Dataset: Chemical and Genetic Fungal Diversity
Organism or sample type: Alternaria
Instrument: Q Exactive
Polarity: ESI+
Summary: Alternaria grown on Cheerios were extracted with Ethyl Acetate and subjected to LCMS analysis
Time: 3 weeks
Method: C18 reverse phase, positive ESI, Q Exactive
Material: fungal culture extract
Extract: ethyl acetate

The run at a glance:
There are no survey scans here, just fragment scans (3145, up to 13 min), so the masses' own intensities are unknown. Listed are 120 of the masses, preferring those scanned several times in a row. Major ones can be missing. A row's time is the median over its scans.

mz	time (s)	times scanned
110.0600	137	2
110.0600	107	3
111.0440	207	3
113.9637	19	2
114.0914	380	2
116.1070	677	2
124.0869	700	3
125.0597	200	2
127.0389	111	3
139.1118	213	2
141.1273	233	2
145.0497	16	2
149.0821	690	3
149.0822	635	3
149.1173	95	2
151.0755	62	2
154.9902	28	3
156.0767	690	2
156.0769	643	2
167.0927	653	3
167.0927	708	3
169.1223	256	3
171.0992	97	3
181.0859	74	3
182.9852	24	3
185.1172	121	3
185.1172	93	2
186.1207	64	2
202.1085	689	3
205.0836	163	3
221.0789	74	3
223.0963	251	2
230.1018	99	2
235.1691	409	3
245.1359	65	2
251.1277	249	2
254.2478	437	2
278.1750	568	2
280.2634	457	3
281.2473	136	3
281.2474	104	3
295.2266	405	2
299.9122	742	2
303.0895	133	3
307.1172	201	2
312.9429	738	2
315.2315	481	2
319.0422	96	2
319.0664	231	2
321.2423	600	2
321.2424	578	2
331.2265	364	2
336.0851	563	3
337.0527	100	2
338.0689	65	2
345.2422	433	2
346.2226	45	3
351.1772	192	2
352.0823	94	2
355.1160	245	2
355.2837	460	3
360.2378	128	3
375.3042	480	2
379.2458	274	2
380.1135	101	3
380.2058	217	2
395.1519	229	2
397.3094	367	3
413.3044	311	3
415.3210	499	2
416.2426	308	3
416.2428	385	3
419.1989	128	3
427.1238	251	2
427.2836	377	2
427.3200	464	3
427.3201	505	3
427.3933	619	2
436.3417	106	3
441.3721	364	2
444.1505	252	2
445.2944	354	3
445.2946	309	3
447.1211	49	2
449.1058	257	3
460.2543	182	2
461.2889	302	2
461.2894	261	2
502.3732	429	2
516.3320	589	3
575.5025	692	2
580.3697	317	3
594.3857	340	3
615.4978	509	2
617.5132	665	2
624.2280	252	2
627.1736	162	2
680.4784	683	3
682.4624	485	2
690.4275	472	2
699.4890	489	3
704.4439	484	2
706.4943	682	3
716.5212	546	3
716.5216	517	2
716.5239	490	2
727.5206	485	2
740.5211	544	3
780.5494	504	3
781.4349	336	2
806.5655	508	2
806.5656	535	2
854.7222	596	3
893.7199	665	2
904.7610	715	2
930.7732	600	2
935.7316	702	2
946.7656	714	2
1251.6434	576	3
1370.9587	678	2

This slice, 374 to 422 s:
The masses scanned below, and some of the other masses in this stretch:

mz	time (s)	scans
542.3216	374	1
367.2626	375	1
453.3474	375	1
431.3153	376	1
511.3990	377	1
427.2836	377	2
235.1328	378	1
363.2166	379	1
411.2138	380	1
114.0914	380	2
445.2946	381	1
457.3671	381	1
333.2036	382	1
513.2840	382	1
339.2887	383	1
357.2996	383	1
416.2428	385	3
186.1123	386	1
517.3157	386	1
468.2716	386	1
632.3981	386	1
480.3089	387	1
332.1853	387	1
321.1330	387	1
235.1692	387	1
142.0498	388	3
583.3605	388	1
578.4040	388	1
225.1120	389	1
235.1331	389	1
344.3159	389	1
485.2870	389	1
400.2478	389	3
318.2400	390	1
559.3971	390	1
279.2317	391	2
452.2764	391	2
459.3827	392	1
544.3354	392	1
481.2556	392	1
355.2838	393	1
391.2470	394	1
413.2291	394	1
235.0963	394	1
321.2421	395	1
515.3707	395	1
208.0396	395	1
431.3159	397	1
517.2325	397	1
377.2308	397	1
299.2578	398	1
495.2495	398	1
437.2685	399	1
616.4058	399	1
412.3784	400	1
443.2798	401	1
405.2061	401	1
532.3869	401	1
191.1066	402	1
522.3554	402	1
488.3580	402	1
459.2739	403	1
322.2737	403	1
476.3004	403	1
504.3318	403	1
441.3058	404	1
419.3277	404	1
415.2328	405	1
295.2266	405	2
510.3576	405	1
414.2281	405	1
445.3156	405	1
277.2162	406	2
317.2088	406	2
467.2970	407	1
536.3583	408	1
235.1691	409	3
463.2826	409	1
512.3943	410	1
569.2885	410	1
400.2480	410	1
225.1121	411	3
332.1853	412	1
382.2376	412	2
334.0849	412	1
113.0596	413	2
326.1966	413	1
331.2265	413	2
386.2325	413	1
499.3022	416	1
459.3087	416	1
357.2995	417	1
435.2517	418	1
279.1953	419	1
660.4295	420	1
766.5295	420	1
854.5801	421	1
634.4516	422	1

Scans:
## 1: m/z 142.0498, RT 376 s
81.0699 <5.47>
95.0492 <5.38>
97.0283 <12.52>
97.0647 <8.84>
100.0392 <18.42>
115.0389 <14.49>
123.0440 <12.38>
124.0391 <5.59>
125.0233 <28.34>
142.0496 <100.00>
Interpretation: Ion formula C6H8NO3+; adduct and structure open.
Assigned peaks:
142.0496 = C6H8NO3+ (precursor)
125.0233 = C6H5O3+ (loss of NH3)
124.0391 = C6H6NO2+ (loss of H2O)
115.0389 = C5H7O3+ (loss of HCN)
100.0392 = C4H6NO2+ (loss of C2H2O)
97.0283 = C5H5O2+ (loss of CH3NO)

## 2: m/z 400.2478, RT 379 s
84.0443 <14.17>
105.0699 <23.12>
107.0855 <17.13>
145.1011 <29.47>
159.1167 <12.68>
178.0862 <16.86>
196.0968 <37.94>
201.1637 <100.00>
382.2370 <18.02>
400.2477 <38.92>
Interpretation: Formula C24H33NO4, ion [M+H]+. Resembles Altersetin (CC=CC=CC1C=CC2CC(C)CCC2C1(C)C(O)=C1C(=O)C(C(C)O)N=C1O) but not peak for peak; possibly an isomer. Could also be CC=CC=CC1C=CC2CC(C)CCC2C1(C)C(=O)c1c(O)[nH]c(C(C)O)c1O. Compound class: Organoheterocyclic compounds / Pyrrolines.
Assigned peaks:
400.2477 = C24H34NO4+ (precursor)
382.2370 = C24H32NO3+ (loss of H2O)
201.1637 = C15H21+
196.0968 = C10H14NO3+
178.0862 = C10H12NO2+
159.1167 = C12H15+
145.1011 = C11H13+
107.0855 = C8H11+
105.0699 = C8H9+
84.0443 = C4H6NO+

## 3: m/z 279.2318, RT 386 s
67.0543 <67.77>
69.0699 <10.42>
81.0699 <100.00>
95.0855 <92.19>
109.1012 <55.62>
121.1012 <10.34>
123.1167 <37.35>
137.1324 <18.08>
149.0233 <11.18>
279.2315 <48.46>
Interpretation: Ion formula C18H31O2+; adduct and structure open. Class: Fatty Acyls.
Assigned peaks:
279.2315 = C18H31O2+ (precursor)
137.1324 = C10H17+
123.1167 = C9H15+
121.1012 = C9H13+
109.1012 = C8H13+
95.0855 = C7H11+
81.0699 = C6H9+
69.0699 = C5H9+
67.0543 = C5H7+

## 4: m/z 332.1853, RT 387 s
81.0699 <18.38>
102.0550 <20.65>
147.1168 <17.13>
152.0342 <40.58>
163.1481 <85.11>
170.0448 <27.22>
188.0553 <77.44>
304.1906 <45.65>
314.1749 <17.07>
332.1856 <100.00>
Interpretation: Ion formula C19H26NO4+; adduct and structure open.
Assigned peaks:
332.1856 = C19H26NO4+ (precursor)
314.1749 = C19H24NO3+ (loss of H2O)
304.1906 = C18H26NO3+ (loss of CO)
170.0448 = C7H8NO4+
163.1481 = C12H19+
152.0342 = C7H6NO3+
147.1168 = C11H15+
102.0550 = C4H8NO2+
81.0699 = C6H9+

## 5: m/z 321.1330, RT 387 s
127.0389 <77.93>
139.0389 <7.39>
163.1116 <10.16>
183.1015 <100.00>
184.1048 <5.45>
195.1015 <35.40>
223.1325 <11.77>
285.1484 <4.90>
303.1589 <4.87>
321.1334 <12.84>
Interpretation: Likely formula C17H20O6 ([M+H]+, ion C17H21O6+).
Assigned peaks:
321.1334 = C17H21O6+ (precursor)
223.1325 = C13H19O3+ (loss of C4H2O3)
195.1015 = C11H15O3+
183.1015 = C10H15O3+
163.1116 = C11H15O+
139.0389 = C7H7O3+
127.0389 = C6H7O3+

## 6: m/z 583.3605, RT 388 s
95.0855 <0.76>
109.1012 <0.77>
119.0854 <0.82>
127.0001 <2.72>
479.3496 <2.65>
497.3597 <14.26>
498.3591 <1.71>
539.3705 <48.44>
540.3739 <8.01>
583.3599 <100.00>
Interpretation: Likely formula C33H52O7 ([M+Na]+, ion C33H52NaO7+).
Assigned peaks:
583.3599 = C33H52NaO7+ (precursor)
539.3705 = C32H52NaO5+ (loss of CO2)
497.3597 = C30H50NaO4+ (loss of C3H2O3)
479.3496 = C30H48NaO3+
127.0001 = C3H4NaO4+

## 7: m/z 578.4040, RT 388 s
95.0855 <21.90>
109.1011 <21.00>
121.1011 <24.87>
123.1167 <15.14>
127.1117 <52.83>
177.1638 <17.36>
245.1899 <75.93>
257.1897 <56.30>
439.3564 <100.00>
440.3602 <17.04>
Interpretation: Comes out with scan 6, and the two masses fit one molecule, C33H52O7, as [M+Na]+ there and [M+NH4]+ here. So this ion is probably C33H56NO7+.
Assigned peaks:
439.3564 = C30H47O2+
257.1897 = C18H25O+
245.1899 = C17H25O+
177.1638 = C13H21+
127.1117 = C8H15O+
123.1167 = C9H15+
121.1011 = C9H13+
109.1011 = C8H13+
95.0855 = C7H11+

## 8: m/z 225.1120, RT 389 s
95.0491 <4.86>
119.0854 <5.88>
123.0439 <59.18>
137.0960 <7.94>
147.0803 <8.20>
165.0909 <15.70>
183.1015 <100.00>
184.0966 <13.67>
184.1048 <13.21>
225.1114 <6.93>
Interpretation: Likely formula C12H16O4 ([M+H]+, ion C12H17O4+).
Assigned peaks:
225.1114 = C12H17O4+ (precursor)
183.1015 = C10H15O3+ (loss of C2H2O)
165.0909 = C10H13O2+ (loss of C2H4O2)
147.0803 = C10H11O+ (loss of C2H6O3)
137.0960 = C9H13O+ (loss of C3H4O3)
123.0439 = C7H7O2+
119.0854 = C9H11+
95.0491 = C6H7O+

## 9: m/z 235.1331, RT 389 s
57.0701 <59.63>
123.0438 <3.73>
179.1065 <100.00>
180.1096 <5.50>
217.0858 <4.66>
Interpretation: Ion formula C14H19O3+; adduct and structure open.
Assigned peaks:
179.1065 = C11H15O2+ (loss of C3H4O)
57.0701 = C4H9+

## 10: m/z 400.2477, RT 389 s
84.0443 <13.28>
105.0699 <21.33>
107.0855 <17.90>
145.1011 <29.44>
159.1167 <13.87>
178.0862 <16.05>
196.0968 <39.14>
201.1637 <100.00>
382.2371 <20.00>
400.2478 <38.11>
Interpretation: Formula C24H33NO4, ion [M+H]+. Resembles Altersetin (CC=CC=CC1C=CC2CC(C)CCC2C1(C)C(O)=C1C(=O)C(C(C)O)N=C1O) but not peak for peak; possibly an isomer. Alternative with the same formula: CC=CC=CC1C=CC2CC(C)CCC2C1(C)C(=O)c1c(O)[nH]c(C(C)O)c1O. (Organoheterocyclic compounds / Pyrrolines).
Assigned peaks:
400.2478 = C24H34NO4+ (precursor)
382.2371 = C24H32NO3+ (loss of H2O)
201.1637 = C15H21+
196.0968 = C10H14NO3+
178.0862 = C10H12NO2+
159.1167 = C12H15+
145.1011 = C11H13+
107.0855 = C8H11+
105.0699 = C8H9+
84.0443 = C4H6NO+

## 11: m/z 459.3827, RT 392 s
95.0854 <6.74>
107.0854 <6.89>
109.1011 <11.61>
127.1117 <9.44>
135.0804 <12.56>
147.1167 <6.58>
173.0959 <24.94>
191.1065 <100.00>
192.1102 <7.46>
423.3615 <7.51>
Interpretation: Ion formula C30H51O3+; adduct and structure open.
Assigned peaks:
423.3615 = C30H47O+ (loss of 2 H2O)
191.1065 = C12H15O2+
173.0959 = C12H13O+
147.1167 = C11H15+
135.0804 = C9H11O+
127.1117 = C8H15O+
109.1011 = C8H13+
107.0854 = C8H11+
95.0854 = C7H11+

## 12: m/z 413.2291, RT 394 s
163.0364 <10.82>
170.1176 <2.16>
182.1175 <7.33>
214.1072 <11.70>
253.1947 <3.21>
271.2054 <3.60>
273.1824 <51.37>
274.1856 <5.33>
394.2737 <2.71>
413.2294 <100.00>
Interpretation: Likely formula C23H34O5 ([M+Na]+, ion C23H34NaO5+).
Assigned peaks:
413.2294 = C23H34NaO5+ (precursor)
273.1824 = C16H26NaO2+
271.2054 = C19H27O+
253.1947 = C19H25+
163.0364 = C7H8NaO3+
Candidates for C23H34O5 [M+Na]+, with the chance of each:
Tricycloalternarene D, CC(=O)COC(C)CCCC(C)C1=CCC2(C)OC3=C(CC12)C(=O)C(O)CC3: 42%
CC(=O)OCC(C)CCCC(C)C1=CCC2(C)OC3=C(CC12)C(=O)C(O)CC3: 10%
other: 48%

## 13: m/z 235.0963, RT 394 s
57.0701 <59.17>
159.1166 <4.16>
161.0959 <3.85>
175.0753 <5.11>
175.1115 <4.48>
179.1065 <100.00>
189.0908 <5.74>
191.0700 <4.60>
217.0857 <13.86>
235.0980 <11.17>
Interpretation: Ion formula C13H15O4+; adduct and structure open.
Assigned peaks:
235.0980 = C13H15O4+ (precursor)
217.0857 = C13H13O3+ (loss of H2O)
191.0700 = C11H11O3+ (loss of C2H4O)
189.0908 = C12H13O2+ (loss of CH2O2)
179.1065 = C11H15O2+ (loss of C2O2)
175.0753 = C11H11O2+ (loss of C2H4O2)
57.0701 = C4H9+

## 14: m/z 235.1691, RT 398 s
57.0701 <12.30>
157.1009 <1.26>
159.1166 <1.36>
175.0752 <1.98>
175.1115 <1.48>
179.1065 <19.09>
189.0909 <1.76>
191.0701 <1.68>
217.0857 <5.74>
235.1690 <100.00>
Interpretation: Likely formula C15H22O2 ([M+H]+, ion C15H23O2+).
Assigned peaks:
235.1690 = C15H23O2+ (precursor)
179.1065 = C11H15O2+ (loss of C4H8)
175.1115 = C12H15O+ (loss of C3H8O)
159.1166 = C12H15+ (loss of C3H8O2)
157.1009 = C12H13+
57.0701 = C4H9+
Candidates for C15H22O2 [M+H]+, with the chance of each:
3,5-Ditert-butyl-4-hydroxybenzaldehyde, CC(C)(C)c1cc(C=O)cc(C(C)(C)C)c1O: 38%
3,5-Di-tert-butylsalicylaldehyde, CC(C)(C)c1cc(C=O)c(O)c(C(C)(C)C)c1: 19%
3,5-Di-tert-butylbenzoic acid, CC(C)(C)c1cc(C(=O)O)cc(C(C)(C)C)c1: 4%
other: 39%

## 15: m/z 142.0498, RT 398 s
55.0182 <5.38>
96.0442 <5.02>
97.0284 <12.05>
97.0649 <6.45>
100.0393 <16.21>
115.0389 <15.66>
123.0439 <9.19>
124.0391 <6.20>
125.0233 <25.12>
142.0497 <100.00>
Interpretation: Ion formula C6H8NO3+; adduct and structure open.
Assigned peaks:
142.0497 = C6H8NO3+ (precursor)
125.0233 = C6H5O3+ (loss of NH3)
124.0391 = C6H6NO2+ (loss of H2O)
115.0389 = C5H7O3+ (loss of HCN)
100.0393 = C4H6NO2+ (loss of C2H2O)
97.0284 = C5H5O2+ (loss of CH3NO)
96.0442 = C5H6NO+ (loss of CH2O2)
55.0182 = C3H3O+ (loss of C3H5NO2)

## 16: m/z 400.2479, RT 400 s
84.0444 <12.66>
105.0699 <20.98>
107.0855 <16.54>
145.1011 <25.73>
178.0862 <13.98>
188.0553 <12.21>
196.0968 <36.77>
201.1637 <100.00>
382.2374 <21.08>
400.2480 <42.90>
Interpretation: Tentative: Altersetin (C24H33NO4, [M+H]+), CC=CC=CC1C=CC2CC(C)CCC2C1(C)C(O)=C1C(=O)C(C(C)O)N=C1O, or a close isomer. The isomer CC=CC=CC1C=CC2CC(C)CCC2C1(C)C(=O)c1c(O)[nH]c(C(C)O)c1O fits about as well. Class: Pyrrolines.
Assigned peaks:
400.2480 = C24H34NO4+ (precursor)
382.2374 = C24H32NO3+ (loss of H2O)
201.1637 = C15H21+
196.0968 = C10H14NO3+
178.0862 = C10H12NO2+
145.1011 = C11H13+
107.0855 = C8H11+
105.0699 = C8H9+
84.0444 = C4H6NO+

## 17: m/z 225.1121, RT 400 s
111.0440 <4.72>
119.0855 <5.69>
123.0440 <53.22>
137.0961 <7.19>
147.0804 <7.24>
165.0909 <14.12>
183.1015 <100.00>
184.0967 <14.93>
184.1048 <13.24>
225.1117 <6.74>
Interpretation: Likely formula C12H16O4 ([M+H]+, ion C12H17O4+).
Assigned peaks:
225.1117 = C12H17O4+ (precursor)
183.1015 = C10H15O3+ (loss of C2H2O)
165.0909 = C10H13O2+ (loss of C2H4O2)
147.0804 = C10H11O+ (loss of C2H6O3)
137.0961 = C9H13O+ (loss of C3H4O3)
123.0440 = C7H7O2+
119.0855 = C9H11+
111.0440 = C6H7O2+

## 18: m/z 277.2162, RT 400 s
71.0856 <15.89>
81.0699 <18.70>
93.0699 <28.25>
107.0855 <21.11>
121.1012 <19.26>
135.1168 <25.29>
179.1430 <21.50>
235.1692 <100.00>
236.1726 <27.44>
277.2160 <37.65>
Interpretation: Ion formula C18H29O2+; adduct and structure open. May be an in-source fragment.
Assigned peaks:
277.2160 = C18H29O2+ (precursor)
235.1692 = C15H23O2+ (loss of C3H6)
179.1430 = C12H19O+ (loss of C6H10O)
135.1168 = C10H15+
121.1012 = C9H13+
107.0855 = C8H11+
93.0699 = C7H9+
81.0699 = C6H9+
71.0856 = C5H11+

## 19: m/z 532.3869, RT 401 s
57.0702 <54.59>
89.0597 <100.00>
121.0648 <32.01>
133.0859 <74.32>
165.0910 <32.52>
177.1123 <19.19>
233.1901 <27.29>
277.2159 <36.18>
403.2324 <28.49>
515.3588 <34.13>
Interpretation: [M+NH4]+ of C28H50O8, probably CC(C)(C)CC(C)(C)c1ccc(OCCOCCOCCOCCOCCOCCOCCO)cc1. Class: Benzene and substituted derivatives.
Assigned peaks:
515.3588 = C28H51O8+ (loss of NH3)
403.2324 = C20H35O8+ (*c1ccc(OCCOCCOCCOCCOCCOCCOCCO)cc1)
277.2159 = C18H29O2+ (*CCOCCOc1ccc(C(C)(C)CC(C)(C)C)cc1)
233.1901 = C16H25O+ (*CCOc1ccc(C(C)(C)CC(C)(C)C)cc1)
165.0910 = C10H13O2+
121.0648 = C8H9O+
57.0702 = C4H9+ (*C(C)(C)C)
Candidates for C28H50O8 [M+NH4]+, with the chance of each:
CC(C)(C)CC(C)(C)c1ccc(OCCOCCOCCOCCOCCOCCOCCO)cc1: 76%
other: 24%

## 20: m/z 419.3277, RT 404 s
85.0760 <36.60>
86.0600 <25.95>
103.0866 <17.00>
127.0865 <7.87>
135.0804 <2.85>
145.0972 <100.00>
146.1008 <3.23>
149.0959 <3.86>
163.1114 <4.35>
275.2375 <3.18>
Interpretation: Tentative formulas, best first: C25H43N2O3+ 0.25. Fragments with one fitting formula: 145.0972 C6H13N2O2+, 127.0865 C6H11N2O+, 103.0866 C4H11N2O+, 86.0600 C4H8NO+, 85.0760 C4H9N2+.

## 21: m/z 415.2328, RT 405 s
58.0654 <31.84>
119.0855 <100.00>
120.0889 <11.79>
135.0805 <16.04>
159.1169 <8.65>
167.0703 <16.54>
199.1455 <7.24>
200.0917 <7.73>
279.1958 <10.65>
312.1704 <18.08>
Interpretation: [M+H]+ of C22H30N4O4; a weak lead is Tentoxin, CC(C)CC1NC(=O)C(C)N(C)C(=O)CNC(=O)C(=Cc2ccccc2)N(C)C1=O or something close to it.
Assigned peaks:
312.1704 = C18H22N3O2+
279.1958 = C17H27O3+
200.0917 = C9H14NO4+
167.0703 = C9H11O3+
159.1169 = C12H15+
135.0805 = C9H11O+
119.0855 = C9H11+
58.0654 = C3H8N+

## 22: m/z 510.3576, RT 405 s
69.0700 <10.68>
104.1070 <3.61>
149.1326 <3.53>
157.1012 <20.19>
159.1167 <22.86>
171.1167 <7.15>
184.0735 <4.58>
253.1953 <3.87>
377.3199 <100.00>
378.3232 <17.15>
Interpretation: Tentative composition C32H48NO4+.
Assigned peaks:
377.3199 = C28H41+
171.1167 = C13H15+
159.1167 = C12H15+
157.1012 = C12H13+
69.0700 = C5H9+

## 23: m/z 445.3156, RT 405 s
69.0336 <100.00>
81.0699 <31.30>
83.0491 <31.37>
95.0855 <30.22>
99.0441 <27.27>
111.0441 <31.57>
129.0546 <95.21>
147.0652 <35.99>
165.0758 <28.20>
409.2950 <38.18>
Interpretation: Tentatively the lipid FA 18:2 ester of mannitol (C24H44O7, [M+H]+).
Assigned peaks:
409.2950 = C24H41O5+ (loss of 2 H2O)
165.0758 = C6H13O5+
147.0652 = C6H11O4+
129.0546 = C6H9O3+
111.0441 = C6H7O2+
99.0441 = C5H7O2+
95.0855 = C7H11+
83.0491 = C5H7O+
81.0699 = C6H9+
69.0336 = C4H5O+

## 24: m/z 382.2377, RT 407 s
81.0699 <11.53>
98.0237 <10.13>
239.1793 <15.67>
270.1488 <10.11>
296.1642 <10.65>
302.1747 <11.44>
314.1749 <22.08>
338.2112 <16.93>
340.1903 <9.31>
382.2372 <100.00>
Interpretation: Ion formula C24H32NO3+; adduct and structure open.
Assigned peaks:
382.2372 = C24H32NO3+ (precursor)
340.1903 = C21H26NO3+ (loss of C3H6)
338.2112 = C22H28NO2+ (loss of C2H4O)
314.1749 = C19H24NO3+ (loss of C5H8)
302.1747 = C18H24NO3+ (loss of C6H8)
296.1642 = C19H22NO2+ (loss of C5H10O)
270.1488 = C17H20NO2+
239.1793 = C18H23+
98.0237 = C4H4NO2+
81.0699 = C6H9+

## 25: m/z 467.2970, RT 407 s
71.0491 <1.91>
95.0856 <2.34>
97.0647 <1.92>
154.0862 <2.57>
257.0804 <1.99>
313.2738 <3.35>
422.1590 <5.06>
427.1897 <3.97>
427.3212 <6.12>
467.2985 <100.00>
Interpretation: Elutes with scan 23, and together they fit one molecule, C24H44O7, as [M+H]+ there and [M+Na]+ here. So this ion is probably C24H44NaO7+.

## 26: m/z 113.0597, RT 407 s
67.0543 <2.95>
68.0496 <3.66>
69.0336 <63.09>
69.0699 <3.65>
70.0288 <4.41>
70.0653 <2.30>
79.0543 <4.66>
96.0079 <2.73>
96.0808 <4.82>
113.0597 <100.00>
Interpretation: Ion formula C6H9O2+; adduct and structure open.
Assigned peaks:
113.0597 = C6H9O2+ (precursor)
69.0699 = C5H9+ (loss of CO2)
69.0336 = C4H5O+ (loss of C2H4O)
67.0543 = C5H7+ (loss of CH2O2)
Candidates for C6H10O3 [M+H-H2O]+, with the chance of each:
(Hydroxyethyl)methacrylate, C=C(C)C(=O)OCCO: 39%
other: 61%

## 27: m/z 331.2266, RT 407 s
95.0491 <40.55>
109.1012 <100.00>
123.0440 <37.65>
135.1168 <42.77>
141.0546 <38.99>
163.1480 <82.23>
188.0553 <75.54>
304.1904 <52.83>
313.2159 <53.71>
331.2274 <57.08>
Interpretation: Ion formula C21H31O3+; adduct and structure open.
Assigned peaks:
331.2274 = C21H31O3+ (precursor)
313.2159 = C21H29O2+ (loss of H2O)
163.1480 = C12H19+
141.0546 = C7H9O3+
135.1168 = C10H15+
123.0440 = C7H7O2+
109.1012 = C8H13+
95.0491 = C6H7O+

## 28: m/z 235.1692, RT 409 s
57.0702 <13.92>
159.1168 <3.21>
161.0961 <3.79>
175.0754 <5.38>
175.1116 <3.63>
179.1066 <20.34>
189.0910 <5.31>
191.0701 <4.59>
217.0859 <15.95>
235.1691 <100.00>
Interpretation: Likely formula C15H22O2 ([M+H]+, ion C15H23O2+).
Assigned peaks:
235.1691 = C15H23O2+ (precursor)
179.1066 = C11H15O2+ (loss of C4H8)
175.1116 = C12H15O+ (loss of C3H8O)
161.0961 = C11H13O+ (loss of C4H10O)
159.1168 = C12H15+ (loss of C3H8O2)
57.0702 = C4H9+
Candidates for C15H22O2 [M+H]+, with the chance of each:
3,5-Ditert-butyl-4-hydroxybenzaldehyde, CC(C)(C)c1cc(C=O)cc(C(C)(C)C)c1O: 38%
3,5-Di-tert-butylsalicylaldehyde, CC(C)(C)c1cc(C=O)c(O)c(C(C)(C)C)c1: 19%
3,5-Di-tert-butylbenzoic acid, CC(C)(C)c1cc(C(=O)O)cc(C(C)(C)C)c1: 4%
other: 39%

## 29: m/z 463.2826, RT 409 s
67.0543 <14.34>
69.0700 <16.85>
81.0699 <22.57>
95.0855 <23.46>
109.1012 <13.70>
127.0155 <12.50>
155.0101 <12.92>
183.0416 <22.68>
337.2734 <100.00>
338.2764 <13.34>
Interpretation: [M+H]+ of C23H43O7P; a weak lead is CCCCCC=CCC=CCCCCCCCC(=O)OCC(O)COP(=O)(O)OCC or something close to it. Class: Glycerophospholipids.
Assigned peaks:
337.2734 = C21H37O3+
183.0416 = C5H12O5P+
155.0101 = C3H8O5P+
127.0155 = C2H8O4P+
109.1012 = C8H13+
95.0855 = C7H11+
81.0699 = C6H9+
69.0700 = C5H9+
67.0543 = C5H7+

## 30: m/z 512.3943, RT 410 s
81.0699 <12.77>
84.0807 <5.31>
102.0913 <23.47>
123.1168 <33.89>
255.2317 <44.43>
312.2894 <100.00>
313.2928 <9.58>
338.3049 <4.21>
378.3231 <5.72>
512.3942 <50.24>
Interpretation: Likely formula C29H53NO6 ([M+H]+, ion C29H54NO6+).
Assigned peaks:
512.3942 = C29H54NO6+ (precursor)
338.3049 = C21H40NO2+
312.2894 = C19H38NO2+
255.2317 = C16H31O2+
123.1168 = C9H15+
102.0913 = C5H12NO+
84.0807 = C5H10N+
81.0699 = C6H9+
Candidates for C29H53NO6 [M+H]+, with the chance of each:
CCCCCCCCCCCCCC(=O)OCCN1C(C)(C)CC(OC(=O)CCC(=O)O)CC1(C)C (in silico): 17%
other: 83%

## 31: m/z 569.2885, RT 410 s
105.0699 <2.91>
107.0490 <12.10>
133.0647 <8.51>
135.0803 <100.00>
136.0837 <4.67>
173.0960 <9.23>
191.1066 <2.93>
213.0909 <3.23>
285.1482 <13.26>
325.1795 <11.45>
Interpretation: [M+H]+ of C36H40O6; a weak lead is CC(C)(c1ccc(O)cc1)c1ccc(OCC(O)COc2ccc(C(C)(C)c3ccc(OCC4CO4)cc3)cc2)cc1 or something close to it. Class: Benzene and substituted derivatives.
Assigned peaks:
325.1795 = C21H25O3+
285.1482 = C18H21O3+
173.0960 = C12H13O+
135.0803 = C9H11O+
133.0647 = C9H9O+
107.0490 = C7H7O+

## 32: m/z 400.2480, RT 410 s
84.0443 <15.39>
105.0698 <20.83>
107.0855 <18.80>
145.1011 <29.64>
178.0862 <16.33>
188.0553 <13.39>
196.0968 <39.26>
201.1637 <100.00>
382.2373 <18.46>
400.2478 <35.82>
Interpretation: Level 2: Altersetin | C24H33NO4 | [M+H]+ | CC=CC=CC1C=CC2CC(C)CCC2C1(C)C(O)=C1C(=O)C(C(C)O)N=C1O The spectrum does not separate it from CC=CC=CC1C=CC2CC(C)CCC2C1(C)C(=O)c1c(O)[nH]c(C(C)O)c1O. Compound class: Pyrrolines.
Assigned peaks:
400.2478 = C24H34NO4+ (precursor)
382.2373 = C24H32NO3+ (loss of H2O)
201.1637 = C15H21+
196.0968 = C10H14NO3+
178.0862 = C10H12NO2+
145.1011 = C11H13+
107.0855 = C8H11+
105.0698 = C8H9+
84.0443 = C4H6NO+

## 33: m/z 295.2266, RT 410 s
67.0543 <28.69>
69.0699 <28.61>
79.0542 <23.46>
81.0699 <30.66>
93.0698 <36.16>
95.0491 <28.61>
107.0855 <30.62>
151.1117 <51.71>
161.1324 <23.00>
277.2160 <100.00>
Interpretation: Tentatively the lipid FA 18:3;O (C18H30O3, [M+H]+).
Assigned peaks:
277.2160 = C18H29O2+ (loss of H2O)
161.1324 = C12H17+
151.1117 = C10H15O+
107.0855 = C8H11+
95.0491 = C6H7O+
93.0698 = C7H9+
81.0699 = C6H9+
79.0542 = C6H7+
69.0699 = C5H9+
67.0543 = C5H7+

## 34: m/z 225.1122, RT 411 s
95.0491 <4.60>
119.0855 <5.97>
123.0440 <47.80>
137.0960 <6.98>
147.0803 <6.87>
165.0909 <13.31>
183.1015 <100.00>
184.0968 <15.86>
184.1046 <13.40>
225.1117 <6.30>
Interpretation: Likely formula C12H16O4 ([M+H]+, ion C12H17O4+).
Assigned peaks:
225.1117 = C12H17O4+ (precursor)
183.1015 = C10H15O3+ (loss of C2H2O)
165.0909 = C10H13O2+ (loss of C2H4O2)
147.0803 = C10H11O+ (loss of C2H6O3)
137.0960 = C9H13O+ (loss of C3H4O3)
123.0440 = C7H7O2+
119.0855 = C9H11+
95.0491 = C6H7O+

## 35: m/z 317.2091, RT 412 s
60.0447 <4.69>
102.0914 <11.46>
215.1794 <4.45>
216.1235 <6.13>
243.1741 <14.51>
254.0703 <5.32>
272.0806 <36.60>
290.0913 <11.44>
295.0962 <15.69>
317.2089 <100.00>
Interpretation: Elutes with scan 33, and the two masses fit one molecule, C18H30O3, as [M+H]+ there and [M+Na]+ here. So this ion is probably C18H30NaO3+.

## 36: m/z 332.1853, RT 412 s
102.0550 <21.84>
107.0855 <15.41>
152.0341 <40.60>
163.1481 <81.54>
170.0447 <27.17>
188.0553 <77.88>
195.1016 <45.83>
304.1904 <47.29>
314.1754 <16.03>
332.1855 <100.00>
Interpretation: Ion formula C19H26NO4+; adduct and structure open.
Assigned peaks:
332.1855 = C19H26NO4+ (precursor)
314.1754 = C19H24NO3+ (loss of H2O)
304.1904 = C18H26NO3+ (loss of CO)
195.1016 = C11H15O3+
170.0447 = C7H8NO4+
163.1481 = C12H19+
152.0341 = C7H6NO3+
107.0855 = C8H11+
102.0550 = C4H8NO2+

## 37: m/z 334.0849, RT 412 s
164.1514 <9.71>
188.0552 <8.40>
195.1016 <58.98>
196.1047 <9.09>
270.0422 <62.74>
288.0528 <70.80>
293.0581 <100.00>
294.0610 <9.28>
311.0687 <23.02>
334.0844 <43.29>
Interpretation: Unknown.

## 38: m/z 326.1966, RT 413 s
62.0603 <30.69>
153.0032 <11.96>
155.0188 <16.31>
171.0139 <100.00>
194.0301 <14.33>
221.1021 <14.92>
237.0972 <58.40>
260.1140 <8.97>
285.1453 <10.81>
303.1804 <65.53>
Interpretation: Fragments with one fitting formula: 62.0603 C2H8NO+.

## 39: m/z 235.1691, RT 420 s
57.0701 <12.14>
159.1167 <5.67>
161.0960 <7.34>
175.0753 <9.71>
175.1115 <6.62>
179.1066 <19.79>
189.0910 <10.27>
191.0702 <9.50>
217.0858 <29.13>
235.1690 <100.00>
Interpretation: Likely formula C15H22O2 ([M+H]+, ion C15H23O2+).

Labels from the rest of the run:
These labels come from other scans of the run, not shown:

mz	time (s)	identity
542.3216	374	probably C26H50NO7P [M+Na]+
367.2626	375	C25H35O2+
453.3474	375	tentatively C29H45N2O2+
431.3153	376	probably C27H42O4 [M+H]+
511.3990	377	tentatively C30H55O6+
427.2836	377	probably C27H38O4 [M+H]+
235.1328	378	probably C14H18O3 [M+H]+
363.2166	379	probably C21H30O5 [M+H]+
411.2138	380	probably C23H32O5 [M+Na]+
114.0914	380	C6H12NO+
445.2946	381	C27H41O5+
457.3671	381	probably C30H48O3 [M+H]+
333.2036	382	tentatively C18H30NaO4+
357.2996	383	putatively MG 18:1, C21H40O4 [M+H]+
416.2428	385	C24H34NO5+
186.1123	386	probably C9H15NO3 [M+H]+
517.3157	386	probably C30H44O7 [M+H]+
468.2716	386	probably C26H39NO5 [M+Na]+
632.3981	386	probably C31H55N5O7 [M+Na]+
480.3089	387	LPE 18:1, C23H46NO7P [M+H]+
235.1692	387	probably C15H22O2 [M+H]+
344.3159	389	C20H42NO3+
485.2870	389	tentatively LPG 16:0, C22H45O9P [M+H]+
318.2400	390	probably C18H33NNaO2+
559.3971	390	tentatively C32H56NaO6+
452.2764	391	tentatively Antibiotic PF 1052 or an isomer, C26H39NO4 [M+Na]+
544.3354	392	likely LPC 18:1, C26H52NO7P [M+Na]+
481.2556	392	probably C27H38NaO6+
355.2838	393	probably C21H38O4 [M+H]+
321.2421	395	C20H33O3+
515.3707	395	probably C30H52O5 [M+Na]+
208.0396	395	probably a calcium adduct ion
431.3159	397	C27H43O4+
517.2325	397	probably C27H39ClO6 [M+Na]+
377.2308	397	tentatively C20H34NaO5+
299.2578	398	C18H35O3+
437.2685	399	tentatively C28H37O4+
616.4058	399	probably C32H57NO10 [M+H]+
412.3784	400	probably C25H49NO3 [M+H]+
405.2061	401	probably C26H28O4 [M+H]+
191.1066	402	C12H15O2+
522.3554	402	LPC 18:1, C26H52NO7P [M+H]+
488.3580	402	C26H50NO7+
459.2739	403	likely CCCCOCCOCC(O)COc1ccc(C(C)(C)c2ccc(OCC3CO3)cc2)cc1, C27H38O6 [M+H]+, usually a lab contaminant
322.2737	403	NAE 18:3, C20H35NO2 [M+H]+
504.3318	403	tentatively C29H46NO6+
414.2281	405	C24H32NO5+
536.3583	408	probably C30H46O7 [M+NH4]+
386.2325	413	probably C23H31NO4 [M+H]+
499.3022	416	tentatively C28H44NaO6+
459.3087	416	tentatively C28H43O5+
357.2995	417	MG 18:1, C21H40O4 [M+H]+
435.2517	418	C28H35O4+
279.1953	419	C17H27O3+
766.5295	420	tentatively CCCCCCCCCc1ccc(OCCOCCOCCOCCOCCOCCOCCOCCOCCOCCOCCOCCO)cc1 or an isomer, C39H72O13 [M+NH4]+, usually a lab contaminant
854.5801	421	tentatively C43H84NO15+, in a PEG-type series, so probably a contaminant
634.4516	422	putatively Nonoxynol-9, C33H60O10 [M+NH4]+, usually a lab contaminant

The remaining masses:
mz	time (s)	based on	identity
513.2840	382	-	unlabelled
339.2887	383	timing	probably [M+H-H2O]+ of the molecule that gives 357.2996 (putatively MG 18:1)
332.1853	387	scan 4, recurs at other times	C19H26NO4+ (perhaps background, or a peak's tail)
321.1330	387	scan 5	probably C17H20O6 [M+H]+
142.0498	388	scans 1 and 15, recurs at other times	C6H8NO3+ (perhaps background, or a peak's tail)
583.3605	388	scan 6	probably C33H52O7 [M+Na]+
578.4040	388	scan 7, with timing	probably [M+NH4]+ of the molecule that gives 583.3605 (C33H52O7)
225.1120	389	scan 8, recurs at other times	probably C12H16O4 [M+H]+ (perhaps background, or a peak's tail)
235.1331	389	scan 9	C14H19O3+
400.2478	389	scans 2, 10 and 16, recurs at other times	tentatively Altersetin or an isomer, C24H33NO4 [M+H]+ (perhaps background, or a peak's tail)
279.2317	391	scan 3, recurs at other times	C18H31O2+ (perhaps background, or a peak's tail)
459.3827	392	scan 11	C30H51O3+
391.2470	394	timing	probably [M+H]+ of the molecule that gives 413.2291 (C23H34O5)
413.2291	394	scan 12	probably C23H34O5 [M+Na]+
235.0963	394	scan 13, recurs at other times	C13H15O4+ (perhaps background, or a peak's tail)
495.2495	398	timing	probably [M+H]+ of the molecule that gives 517.2325 (C27H39ClO6)
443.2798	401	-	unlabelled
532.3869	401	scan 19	likely CC(C)(C)CC(C)(C)c1ccc(OCCOCCOCCOCCOCCOCCOCCO)cc1, C28H50O8 [M+NH4]+, usually a lab contaminant
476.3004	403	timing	probably [M+NH4]+ of the molecule that gives 459.2739 (C27H38O6), usually a lab contaminant
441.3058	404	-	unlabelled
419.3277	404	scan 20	unlabelled
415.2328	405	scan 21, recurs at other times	tentatively Tentoxin or an isomer, C22H30N4O4 [M+H]+ (perhaps background, or a peak's tail)
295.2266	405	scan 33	tentatively FA 18:3;O, C18H30O3 [M+H]+
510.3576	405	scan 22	tentatively C32H48NO4+
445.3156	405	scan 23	tentatively FA 18:2 ester of mannitol, C24H44O7 [M+H]+
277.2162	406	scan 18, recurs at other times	C18H29O2+ (perhaps background, or a peak's tail)
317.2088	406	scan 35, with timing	probably [M+Na]+ of the molecule that gives 295.2266 (tentatively FA 18:3;O)
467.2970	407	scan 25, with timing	probably [M+Na]+ of the molecule that gives 445.3156 (tentatively FA 18:2 ester of mannitol)
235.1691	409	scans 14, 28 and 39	probably C15H22O2 [M+H]+
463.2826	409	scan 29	tentatively CCCCCC=CCC=CCCCCCCCC(=O)OCC(O)COP(=O)(O)OCC or an isomer, C23H43O7P [M+H]+
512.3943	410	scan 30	probably C29H53NO6 [M+H]+
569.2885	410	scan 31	tentatively CC(C)(c1ccc(O)cc1)c1ccc(OCC(O)COc2ccc(C(C)(C)c3ccc(OCC4CO4)cc3)cc2)cc1 or an isomer, C36H40O6 [M+H]+, usually a lab contaminant
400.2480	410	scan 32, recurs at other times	putatively Altersetin or an isomer, C24H33NO4 [M+H]+ (perhaps background, or a peak's tail)
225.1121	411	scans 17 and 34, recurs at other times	probably C12H16O4 [M+H]+ (perhaps background, or a peak's tail)
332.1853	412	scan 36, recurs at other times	C19H26NO4+ (perhaps background, or a peak's tail)
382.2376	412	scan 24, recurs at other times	C24H32NO3+ (perhaps background, or a peak's tail)
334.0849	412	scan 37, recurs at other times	unlabelled (perhaps background, or a peak's tail)
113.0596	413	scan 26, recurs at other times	C6H9O2+ (perhaps background, or a peak's tail)
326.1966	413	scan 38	unlabelled
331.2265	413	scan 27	C21H31O3+
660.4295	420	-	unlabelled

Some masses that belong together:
- At 383 s, 2 masses probably come from one molecule, putatively MG 18:1 (C21H40O4): 357.2996 [M+H]+ and 339.2887 [M+H-H2O]+.
- At 388 s, 2 masses probably come from one molecule, C33H52O7: 583.3605 [M+Na]+ and 578.4040 [M+NH4]+.
- At 394 s, 2 masses probably come from one molecule, C23H34O5: 413.2291 [M+Na]+ and 391.2470 [M+H]+.
- At 397 s, 2 masses probably come from one molecule, C27H39ClO6: 517.2325 [M+Na]+ and 495.2495 [M+H]+.
- At 403 s, 2 masses probably come from one molecule, likely CCCCOCCOCC(O)COc1ccc(C(C)(C)c2ccc(OCC3CO3)cc2)cc1 (C27H38O6), usually a lab contaminant: 459.2739 [M+H]+ and 476.3004 [M+NH4]+.
- At 405 s, 2 masses probably come from one molecule, tentatively FA 18:3;O (C18H30O3): 295.2266 [M+H]+ and 317.2088 [M+Na]+.
- At 405 s, 2 masses probably come from one molecule, tentatively FA 18:2 ester of mannitol (C24H44O7): 445.3156 [M+H]+ and 467.2970 [M+Na]+.